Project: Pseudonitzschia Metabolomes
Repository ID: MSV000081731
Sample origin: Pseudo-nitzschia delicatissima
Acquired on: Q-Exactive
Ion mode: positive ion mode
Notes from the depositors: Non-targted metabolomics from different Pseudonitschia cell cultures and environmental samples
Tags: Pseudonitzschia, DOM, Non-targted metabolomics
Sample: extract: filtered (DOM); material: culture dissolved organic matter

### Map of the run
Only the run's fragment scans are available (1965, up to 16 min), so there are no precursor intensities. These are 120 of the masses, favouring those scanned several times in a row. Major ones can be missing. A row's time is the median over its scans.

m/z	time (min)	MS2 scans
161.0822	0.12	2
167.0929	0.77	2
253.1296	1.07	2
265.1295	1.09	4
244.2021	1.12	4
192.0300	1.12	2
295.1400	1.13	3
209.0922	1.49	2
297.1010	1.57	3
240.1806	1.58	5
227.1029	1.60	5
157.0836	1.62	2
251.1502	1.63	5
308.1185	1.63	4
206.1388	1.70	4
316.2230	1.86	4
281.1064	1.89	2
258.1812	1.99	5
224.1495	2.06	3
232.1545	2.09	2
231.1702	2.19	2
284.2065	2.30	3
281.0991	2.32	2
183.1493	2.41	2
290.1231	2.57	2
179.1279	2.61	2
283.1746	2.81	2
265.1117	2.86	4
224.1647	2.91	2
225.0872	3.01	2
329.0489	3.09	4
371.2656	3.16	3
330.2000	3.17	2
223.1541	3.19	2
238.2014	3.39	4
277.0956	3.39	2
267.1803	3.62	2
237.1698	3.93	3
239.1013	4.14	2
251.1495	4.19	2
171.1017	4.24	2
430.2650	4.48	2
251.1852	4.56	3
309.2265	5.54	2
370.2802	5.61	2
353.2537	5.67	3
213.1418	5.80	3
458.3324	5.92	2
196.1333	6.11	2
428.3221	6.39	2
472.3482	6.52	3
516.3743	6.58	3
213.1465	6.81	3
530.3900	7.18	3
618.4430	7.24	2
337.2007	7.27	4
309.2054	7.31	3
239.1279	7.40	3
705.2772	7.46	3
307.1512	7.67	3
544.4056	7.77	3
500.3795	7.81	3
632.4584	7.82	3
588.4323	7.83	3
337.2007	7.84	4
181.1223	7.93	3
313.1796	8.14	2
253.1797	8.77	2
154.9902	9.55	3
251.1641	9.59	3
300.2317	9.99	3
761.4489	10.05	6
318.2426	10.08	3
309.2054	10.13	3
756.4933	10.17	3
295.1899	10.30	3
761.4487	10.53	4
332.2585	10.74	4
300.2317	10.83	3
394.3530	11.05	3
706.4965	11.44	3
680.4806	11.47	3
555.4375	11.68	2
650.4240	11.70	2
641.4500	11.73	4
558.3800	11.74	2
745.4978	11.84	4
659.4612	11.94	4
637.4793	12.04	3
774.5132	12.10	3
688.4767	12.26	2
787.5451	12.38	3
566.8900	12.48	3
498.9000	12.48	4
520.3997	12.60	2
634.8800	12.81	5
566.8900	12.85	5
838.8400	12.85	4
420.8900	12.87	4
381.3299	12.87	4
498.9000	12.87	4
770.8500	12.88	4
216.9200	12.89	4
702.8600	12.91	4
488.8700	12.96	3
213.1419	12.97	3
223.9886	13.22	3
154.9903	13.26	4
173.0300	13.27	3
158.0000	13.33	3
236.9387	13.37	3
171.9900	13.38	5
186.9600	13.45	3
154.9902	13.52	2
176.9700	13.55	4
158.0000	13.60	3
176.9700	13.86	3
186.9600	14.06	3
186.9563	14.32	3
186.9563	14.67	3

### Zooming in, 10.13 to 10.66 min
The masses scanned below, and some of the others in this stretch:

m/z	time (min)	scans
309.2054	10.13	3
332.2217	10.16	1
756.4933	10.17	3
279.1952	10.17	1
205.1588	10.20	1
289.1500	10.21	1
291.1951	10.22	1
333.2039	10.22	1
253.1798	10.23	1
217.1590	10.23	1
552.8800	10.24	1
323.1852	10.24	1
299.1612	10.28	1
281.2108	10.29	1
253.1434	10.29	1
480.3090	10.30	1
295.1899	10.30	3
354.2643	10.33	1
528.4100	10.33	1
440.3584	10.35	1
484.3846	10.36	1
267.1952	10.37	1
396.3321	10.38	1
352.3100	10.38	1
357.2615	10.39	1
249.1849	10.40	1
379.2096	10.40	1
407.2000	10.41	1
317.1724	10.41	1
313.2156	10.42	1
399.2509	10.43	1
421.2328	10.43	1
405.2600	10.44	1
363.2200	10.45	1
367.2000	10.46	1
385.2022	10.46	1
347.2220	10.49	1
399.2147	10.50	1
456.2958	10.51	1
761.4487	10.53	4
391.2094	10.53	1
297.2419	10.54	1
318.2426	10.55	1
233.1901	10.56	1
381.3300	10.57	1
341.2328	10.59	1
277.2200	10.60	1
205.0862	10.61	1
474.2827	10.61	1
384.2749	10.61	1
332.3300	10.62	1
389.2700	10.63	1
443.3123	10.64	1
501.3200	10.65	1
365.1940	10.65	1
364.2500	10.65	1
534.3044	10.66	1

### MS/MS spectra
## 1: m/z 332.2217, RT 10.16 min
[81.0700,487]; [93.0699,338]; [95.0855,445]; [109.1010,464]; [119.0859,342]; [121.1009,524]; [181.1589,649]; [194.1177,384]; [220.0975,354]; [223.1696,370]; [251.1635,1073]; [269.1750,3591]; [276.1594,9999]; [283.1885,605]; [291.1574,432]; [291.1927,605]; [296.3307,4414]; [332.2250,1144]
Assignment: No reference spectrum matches. No confident formula. Mass differences fit C4H8 to 276.1594. Fragments with one fitting formula: 121.1009 C9H13+.

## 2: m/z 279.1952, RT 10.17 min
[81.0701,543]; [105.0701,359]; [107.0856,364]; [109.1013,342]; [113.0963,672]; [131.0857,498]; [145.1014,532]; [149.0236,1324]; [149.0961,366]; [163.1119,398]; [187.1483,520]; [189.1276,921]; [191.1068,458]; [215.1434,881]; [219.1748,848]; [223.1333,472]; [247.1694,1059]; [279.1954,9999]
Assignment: Composition C17H27O3+; not identified further. Estimated probability 0.99.

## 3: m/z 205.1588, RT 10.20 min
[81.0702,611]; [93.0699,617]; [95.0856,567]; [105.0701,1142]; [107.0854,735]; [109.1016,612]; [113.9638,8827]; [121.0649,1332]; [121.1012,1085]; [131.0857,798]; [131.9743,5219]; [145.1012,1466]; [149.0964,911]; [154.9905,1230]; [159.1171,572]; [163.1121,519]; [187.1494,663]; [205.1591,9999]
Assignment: Assigned product ions: 145.1012 C11H13+, 121.1012 C9H13+, 121.0649 C8H9O+, 105.0701 C8H9+. Composition C14H21O+; not identified further.

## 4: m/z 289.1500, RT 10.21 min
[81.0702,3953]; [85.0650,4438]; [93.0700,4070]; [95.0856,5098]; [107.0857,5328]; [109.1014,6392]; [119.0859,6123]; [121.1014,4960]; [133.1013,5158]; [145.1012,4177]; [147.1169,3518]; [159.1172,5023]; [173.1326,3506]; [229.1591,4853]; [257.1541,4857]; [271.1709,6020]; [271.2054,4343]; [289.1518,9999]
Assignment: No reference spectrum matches. No confident formula. Fragments with one fitting formula: 85.0650 C5H9O+, 81.0702 C6H9+.

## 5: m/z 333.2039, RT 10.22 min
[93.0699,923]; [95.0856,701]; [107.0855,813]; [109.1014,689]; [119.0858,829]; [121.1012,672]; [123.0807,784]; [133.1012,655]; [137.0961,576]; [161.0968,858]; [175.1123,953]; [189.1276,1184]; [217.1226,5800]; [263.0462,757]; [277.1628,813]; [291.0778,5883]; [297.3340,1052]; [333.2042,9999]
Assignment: Ion formula probably C18H30NaO4+. This scan alone may not settle the call.

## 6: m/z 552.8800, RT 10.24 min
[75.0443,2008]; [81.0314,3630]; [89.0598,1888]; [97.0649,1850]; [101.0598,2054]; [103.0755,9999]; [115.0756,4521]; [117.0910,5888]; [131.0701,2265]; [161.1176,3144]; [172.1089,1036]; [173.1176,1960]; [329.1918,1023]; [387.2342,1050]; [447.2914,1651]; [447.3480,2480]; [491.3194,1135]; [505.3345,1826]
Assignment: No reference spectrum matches. No confident formula. Fragments with one fitting formula: 161.1176 C8H17O3+, 131.0701 C6H11O3+, 117.0910 C6H13O2+, 115.0756 C6H11O2+, 103.0755 C5H11O2+.

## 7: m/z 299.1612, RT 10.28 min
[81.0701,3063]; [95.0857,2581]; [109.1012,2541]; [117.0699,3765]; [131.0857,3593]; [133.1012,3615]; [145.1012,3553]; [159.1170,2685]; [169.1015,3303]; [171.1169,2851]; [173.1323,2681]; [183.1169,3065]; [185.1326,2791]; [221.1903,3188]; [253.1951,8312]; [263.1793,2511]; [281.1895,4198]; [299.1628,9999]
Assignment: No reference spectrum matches. No confident formula. Fragments with one fitting formula: 145.1012 C11H13+, 133.1012 C10H13+, 131.0857 C10H11+, 117.0699 C9H9+, 81.0701 C6H9+.

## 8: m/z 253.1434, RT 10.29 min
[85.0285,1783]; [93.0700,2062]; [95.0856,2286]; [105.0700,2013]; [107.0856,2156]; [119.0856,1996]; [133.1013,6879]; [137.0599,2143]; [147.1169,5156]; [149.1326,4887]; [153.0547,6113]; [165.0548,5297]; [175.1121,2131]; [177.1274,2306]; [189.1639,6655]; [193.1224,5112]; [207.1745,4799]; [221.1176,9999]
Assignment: Ion C14H21O4+, likely [M+H]+ of C14H20O4; structure open. Estimated probability 0.84.

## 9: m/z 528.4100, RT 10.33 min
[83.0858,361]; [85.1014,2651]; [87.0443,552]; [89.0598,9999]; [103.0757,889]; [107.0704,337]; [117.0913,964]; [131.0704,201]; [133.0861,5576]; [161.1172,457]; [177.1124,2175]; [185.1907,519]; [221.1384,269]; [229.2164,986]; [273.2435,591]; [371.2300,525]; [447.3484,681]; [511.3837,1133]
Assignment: Assigned product ions: 133.0861 C6H13O3+, 89.0598 C4H9O2+. Tentatively CCCCCCCCCCOCCOCCOCCOCCOCCOCCOCCOCCO or a related isomer (C26H54O9, [M+NH4]+). Estimated probability 0.69.

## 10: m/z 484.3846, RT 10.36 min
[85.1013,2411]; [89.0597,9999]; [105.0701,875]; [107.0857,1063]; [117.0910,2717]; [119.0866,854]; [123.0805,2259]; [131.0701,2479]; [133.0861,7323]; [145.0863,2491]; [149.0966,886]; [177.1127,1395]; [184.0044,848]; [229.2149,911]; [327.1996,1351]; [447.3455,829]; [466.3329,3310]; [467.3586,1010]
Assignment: Ion formula probably C24H54NO8+. Estimated probability 0.65.
Possible structures for C24H50O8 [M+NH4]+ (probability): CCCCCCCCCCOCCOCCOCCOCCOCCOCCOCCO 0.29; none of these 0.71

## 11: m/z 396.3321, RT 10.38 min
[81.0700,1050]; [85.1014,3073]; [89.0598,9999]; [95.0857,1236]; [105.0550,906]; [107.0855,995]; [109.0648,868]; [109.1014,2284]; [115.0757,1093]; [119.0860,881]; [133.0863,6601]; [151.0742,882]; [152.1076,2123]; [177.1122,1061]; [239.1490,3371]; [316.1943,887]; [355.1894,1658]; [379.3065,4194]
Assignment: Fragments: 379.3065 C20H43O6+, 133.0863 C6H13O3+, 89.0598 C4H9O2+. Ion formula probably C20H46NO6+. Estimated probability 0.84.

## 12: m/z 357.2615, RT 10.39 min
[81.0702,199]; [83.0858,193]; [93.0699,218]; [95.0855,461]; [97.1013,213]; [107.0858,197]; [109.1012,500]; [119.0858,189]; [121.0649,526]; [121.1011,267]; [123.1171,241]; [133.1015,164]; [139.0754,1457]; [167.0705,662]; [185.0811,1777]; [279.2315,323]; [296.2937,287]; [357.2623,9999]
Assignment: Ion C18H38NaO5+, likely [M+Na]+ of C18H38O5; structure open. Estimated probability 0.86. Likely class: Organooxygen compounds. This ion alone may not settle the call.

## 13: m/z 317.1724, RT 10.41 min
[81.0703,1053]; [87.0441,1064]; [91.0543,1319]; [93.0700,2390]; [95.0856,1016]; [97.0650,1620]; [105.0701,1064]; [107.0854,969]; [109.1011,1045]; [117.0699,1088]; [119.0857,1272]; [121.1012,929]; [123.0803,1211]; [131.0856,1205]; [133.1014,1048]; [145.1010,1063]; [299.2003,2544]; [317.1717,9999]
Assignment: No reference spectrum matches. No confident formula. Fragments with one fitting formula: 123.0803 C8H11O+, 119.0857 C9H11+, 97.0650 C6H9O+, 93.0700 C7H9+, 91.0543 C7H7+. Possible markers: 91.0543 (benzyl or tropylium).

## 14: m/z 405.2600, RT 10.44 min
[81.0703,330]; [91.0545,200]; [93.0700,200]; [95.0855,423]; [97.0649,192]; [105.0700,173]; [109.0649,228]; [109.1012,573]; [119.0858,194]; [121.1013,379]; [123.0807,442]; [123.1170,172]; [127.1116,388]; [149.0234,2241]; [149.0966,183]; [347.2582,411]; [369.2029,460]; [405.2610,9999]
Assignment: Ion formula probably C22H38NaO5+. This scan alone may not settle the call. Estimated probability 0.82.

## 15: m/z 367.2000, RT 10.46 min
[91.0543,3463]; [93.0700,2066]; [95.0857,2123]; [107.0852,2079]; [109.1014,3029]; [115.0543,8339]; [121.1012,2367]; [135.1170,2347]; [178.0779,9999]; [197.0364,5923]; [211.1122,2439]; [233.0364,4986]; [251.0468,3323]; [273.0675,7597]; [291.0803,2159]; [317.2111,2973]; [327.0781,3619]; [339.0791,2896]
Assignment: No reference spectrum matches. No confident formula. Fragments with one fitting formula: 135.1170 C10H15+, 121.1012 C9H13+, 115.0543 C9H7+, 109.1014 C8H13+, 91.0543 C7H7+. Possible markers: 91.0543 (benzyl or tropylium).

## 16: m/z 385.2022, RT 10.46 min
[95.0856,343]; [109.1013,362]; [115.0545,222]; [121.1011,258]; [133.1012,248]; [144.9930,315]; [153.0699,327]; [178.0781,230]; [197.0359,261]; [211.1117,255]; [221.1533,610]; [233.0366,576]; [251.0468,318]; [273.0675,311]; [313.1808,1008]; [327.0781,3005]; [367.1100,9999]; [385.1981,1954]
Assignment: Ion formula probably C18H34NaO5S+. This scan alone may not settle the call. Much of the strong signal is not assigned to this ion.

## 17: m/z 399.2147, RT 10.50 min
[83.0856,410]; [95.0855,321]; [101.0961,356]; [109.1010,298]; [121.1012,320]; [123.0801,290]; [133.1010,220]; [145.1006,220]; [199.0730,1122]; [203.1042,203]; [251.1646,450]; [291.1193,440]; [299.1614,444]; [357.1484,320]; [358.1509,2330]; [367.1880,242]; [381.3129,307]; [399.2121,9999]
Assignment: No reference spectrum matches. No confident formula. Mass differences fit CH4O to 367.1880. Fragments with one fitting formula: 121.1012 C9H13+, 109.1010 C8H13+, 101.0961 C6H13O+, 95.0855 C7H11+, 83.0856 C6H11+.

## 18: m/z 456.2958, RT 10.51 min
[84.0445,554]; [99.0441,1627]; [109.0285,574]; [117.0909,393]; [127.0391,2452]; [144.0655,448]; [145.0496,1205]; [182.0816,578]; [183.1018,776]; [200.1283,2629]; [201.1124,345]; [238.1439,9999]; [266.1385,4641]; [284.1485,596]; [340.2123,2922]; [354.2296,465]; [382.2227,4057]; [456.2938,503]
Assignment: Ion formula probably C24H42NO7+. Estimated probability 0.77.

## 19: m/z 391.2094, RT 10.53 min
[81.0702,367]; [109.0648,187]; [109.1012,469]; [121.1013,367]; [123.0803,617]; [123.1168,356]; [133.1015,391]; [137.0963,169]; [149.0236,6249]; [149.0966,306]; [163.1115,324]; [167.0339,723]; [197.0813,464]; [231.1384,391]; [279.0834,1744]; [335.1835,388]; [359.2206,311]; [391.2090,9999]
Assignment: Ion formula probably C20H32NaO6+. Estimated probability 0.51.

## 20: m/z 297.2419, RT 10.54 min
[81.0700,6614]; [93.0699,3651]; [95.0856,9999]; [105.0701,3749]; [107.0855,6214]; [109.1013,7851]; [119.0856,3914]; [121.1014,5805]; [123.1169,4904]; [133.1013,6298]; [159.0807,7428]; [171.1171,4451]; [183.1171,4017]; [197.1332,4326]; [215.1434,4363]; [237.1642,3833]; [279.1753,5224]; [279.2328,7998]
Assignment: Composition C18H33O3+; not identified further. Estimated probability 0.99.

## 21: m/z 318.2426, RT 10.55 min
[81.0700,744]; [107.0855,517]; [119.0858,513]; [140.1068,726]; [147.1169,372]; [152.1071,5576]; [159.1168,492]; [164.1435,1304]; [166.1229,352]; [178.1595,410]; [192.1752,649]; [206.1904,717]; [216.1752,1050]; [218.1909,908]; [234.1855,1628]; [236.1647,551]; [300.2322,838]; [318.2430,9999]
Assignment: Composition C20H32NO2+; not identified further. Estimated probability 0.99.

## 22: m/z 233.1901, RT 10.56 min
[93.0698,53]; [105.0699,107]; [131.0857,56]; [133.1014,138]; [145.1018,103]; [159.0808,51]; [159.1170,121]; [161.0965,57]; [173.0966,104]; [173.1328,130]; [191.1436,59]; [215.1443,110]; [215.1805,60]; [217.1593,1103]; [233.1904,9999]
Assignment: Assigned ions: 217.1593 C15H21O+, 173.1328 C13H17+, 159.1170 C12H15+, 133.1014 C10H13+. Composition C16H25O+; not identified further. Estimated probability 0.99.

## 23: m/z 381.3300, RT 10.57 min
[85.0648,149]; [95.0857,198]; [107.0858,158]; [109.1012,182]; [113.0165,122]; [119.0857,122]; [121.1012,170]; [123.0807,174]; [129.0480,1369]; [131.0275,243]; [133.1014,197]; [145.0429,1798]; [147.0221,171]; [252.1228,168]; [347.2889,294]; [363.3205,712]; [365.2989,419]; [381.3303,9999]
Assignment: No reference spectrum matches. No confident formula. Mass differences fit H2O to 363.3205. Fragments with one fitting formula: 133.1014 C10H13+, 123.0807 C8H11O+, 121.1012 C9H13+, 109.1012 C8H13+, 95.0857 C7H11+.

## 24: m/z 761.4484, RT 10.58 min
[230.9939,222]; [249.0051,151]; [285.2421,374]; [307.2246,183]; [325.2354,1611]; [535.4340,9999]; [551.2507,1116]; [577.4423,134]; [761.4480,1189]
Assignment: Probably SQDG 28:0, C37H70O12S, as [M+Na]+. Estimated probability 0.77.

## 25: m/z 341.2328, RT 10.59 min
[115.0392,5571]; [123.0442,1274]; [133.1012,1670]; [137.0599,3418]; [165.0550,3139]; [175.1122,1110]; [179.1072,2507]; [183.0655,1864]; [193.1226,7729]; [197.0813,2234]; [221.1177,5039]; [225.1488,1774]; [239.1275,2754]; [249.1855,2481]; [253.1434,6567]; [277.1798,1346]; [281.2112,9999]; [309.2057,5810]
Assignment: Ion C19H33O5+, likely [M+H]+ of C19H32O5; structure open. Estimated probability 0.90.

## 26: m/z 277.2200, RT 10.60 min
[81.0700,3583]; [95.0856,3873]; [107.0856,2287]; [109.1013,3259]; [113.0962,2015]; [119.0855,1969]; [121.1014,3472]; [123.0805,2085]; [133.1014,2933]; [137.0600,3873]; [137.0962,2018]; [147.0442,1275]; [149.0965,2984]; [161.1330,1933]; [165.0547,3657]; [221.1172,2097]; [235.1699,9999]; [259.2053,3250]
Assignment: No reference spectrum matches. No confident formula.

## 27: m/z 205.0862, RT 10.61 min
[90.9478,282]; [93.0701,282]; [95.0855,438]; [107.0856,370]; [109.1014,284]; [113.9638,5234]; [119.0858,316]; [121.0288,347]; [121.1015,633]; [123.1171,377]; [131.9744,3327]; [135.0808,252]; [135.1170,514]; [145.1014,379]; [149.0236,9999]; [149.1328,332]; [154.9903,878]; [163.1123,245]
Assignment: Fragment formulas: 149.0236 C8H5O3+, 121.1015 C9H13+. [M+H-H2O]+ of C12H14O4, probably Monobutyl phthalate, CCCCOC(=O)c1ccccc1C(=O)O. Estimated probability 0.73.
Possible structures for C12H14O4 [M+H-H2O]+ (probability): Monobutyl phthalate, CCCCOC(=O)c1ccccc1C(=O)O 0.73; none of these 0.27

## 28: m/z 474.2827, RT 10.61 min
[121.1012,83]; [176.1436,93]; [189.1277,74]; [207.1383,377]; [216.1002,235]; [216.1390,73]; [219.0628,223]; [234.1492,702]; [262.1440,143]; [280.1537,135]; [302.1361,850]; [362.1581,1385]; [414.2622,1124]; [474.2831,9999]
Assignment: Ion C25H41NNaO6+, likely [M+Na]+ of C25H41NO6; structure open. Estimated probability 0.88.

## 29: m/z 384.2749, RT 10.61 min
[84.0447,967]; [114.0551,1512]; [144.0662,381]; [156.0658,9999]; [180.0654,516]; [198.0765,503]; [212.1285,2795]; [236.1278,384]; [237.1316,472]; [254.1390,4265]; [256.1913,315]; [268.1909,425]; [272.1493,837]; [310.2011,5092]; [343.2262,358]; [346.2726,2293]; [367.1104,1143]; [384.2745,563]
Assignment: Ion formula probably C21H38NO5+. Estimated probability 0.80.

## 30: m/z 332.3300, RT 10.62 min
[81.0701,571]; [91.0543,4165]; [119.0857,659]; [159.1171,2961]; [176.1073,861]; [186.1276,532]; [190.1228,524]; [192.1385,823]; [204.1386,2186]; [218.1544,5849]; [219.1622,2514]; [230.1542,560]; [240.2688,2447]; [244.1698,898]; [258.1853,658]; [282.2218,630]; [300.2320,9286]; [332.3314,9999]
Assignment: Ion formula probably C23H42N+. This scan alone may not settle the call. Much of the strong signal is not assigned to this ion.

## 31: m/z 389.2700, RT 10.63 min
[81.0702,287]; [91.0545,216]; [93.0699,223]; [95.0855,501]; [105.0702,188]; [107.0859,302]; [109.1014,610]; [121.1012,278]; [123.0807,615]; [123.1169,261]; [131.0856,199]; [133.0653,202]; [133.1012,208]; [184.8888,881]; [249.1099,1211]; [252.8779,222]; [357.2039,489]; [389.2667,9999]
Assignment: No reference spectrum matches. No confident formula. Fragments with one fitting formula: 123.0807 C8H11O+, 109.1014 C8H13+, 107.0859 C8H11+, 95.0855 C7H11+, 81.0702 C6H9+.

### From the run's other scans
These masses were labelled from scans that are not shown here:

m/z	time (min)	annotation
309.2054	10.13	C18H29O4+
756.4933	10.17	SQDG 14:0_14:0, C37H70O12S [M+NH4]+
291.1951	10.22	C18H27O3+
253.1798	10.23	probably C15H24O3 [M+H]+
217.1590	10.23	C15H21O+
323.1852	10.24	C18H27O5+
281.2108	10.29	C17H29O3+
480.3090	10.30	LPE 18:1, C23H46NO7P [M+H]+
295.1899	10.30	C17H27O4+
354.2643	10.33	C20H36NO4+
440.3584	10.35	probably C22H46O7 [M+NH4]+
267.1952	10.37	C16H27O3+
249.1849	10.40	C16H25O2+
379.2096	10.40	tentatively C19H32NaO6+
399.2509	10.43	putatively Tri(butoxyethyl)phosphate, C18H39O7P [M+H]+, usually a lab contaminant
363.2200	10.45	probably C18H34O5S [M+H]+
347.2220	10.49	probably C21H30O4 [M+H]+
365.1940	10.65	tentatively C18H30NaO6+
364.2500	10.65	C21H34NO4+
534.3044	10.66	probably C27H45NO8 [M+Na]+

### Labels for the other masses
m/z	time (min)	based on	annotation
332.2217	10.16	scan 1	unknown
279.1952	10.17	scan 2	C17H27O3+
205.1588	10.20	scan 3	probably C14H21O+
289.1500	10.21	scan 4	unknown
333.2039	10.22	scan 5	tentatively C18H30NaO4+
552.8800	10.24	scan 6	unknown
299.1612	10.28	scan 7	unknown
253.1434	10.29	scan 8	probably C14H20O4 [M+H]+
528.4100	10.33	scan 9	tentatively CCCCCCCCCCOCCOCCOCCOCCOCCOCCOCCOCCO or an isomer, C26H54O9 [M+NH4]+, usually a lab contaminant
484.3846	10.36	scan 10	tentatively C24H54NO8+
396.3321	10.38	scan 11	tentatively C20H46NO6+
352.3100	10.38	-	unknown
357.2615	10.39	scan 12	probably C18H38O5 [M+Na]+
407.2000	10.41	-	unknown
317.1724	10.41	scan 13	unknown
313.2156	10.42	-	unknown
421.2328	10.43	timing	probably [M+Na]+ of the molecule that gives 399.2509 (putatively Tri(butoxyethyl)phosphate), usually a lab contaminant
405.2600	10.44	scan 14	tentatively C22H38NaO5+
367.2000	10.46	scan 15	unknown
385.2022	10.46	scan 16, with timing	probably [M+Na]+ of the molecule that gives 363.2200 (C18H34O5S)
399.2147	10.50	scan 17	unknown
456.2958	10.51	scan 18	tentatively C24H42NO7+
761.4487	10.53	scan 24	likely SQDG 28:0, C37H70O12S [M+Na]+
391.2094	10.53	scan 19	tentatively C20H32NaO6+
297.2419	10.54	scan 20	C18H33O3+
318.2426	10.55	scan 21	C20H32NO2+
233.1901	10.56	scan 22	C16H25O+
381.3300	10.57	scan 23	unknown
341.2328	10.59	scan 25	probably C19H32O5 [M+H]+
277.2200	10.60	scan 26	unknown
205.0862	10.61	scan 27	likely Monobutyl phthalate, C12H14O4 [M+H-H2O]+, usually a lab contaminant
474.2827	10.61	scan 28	probably C25H41NO6 [M+Na]+
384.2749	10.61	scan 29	tentatively C21H38NO5+
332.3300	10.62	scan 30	tentatively C23H42N+ (the spectrum may be mixed)
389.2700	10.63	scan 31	unknown
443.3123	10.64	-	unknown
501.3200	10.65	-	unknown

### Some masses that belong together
- At 10.43 min, 2 masses probably come from one molecule, putatively Tri(butoxyethyl)phosphate (C18H39O7P), usually a lab contaminant: 399.2509 [M+H]+ and 421.2328 [M+Na]+.
- At 10.45 min, 2 masses probably come from one molecule, C18H34O5S: 363.2200 [M+H]+ and 385.2022 [M+Na]+.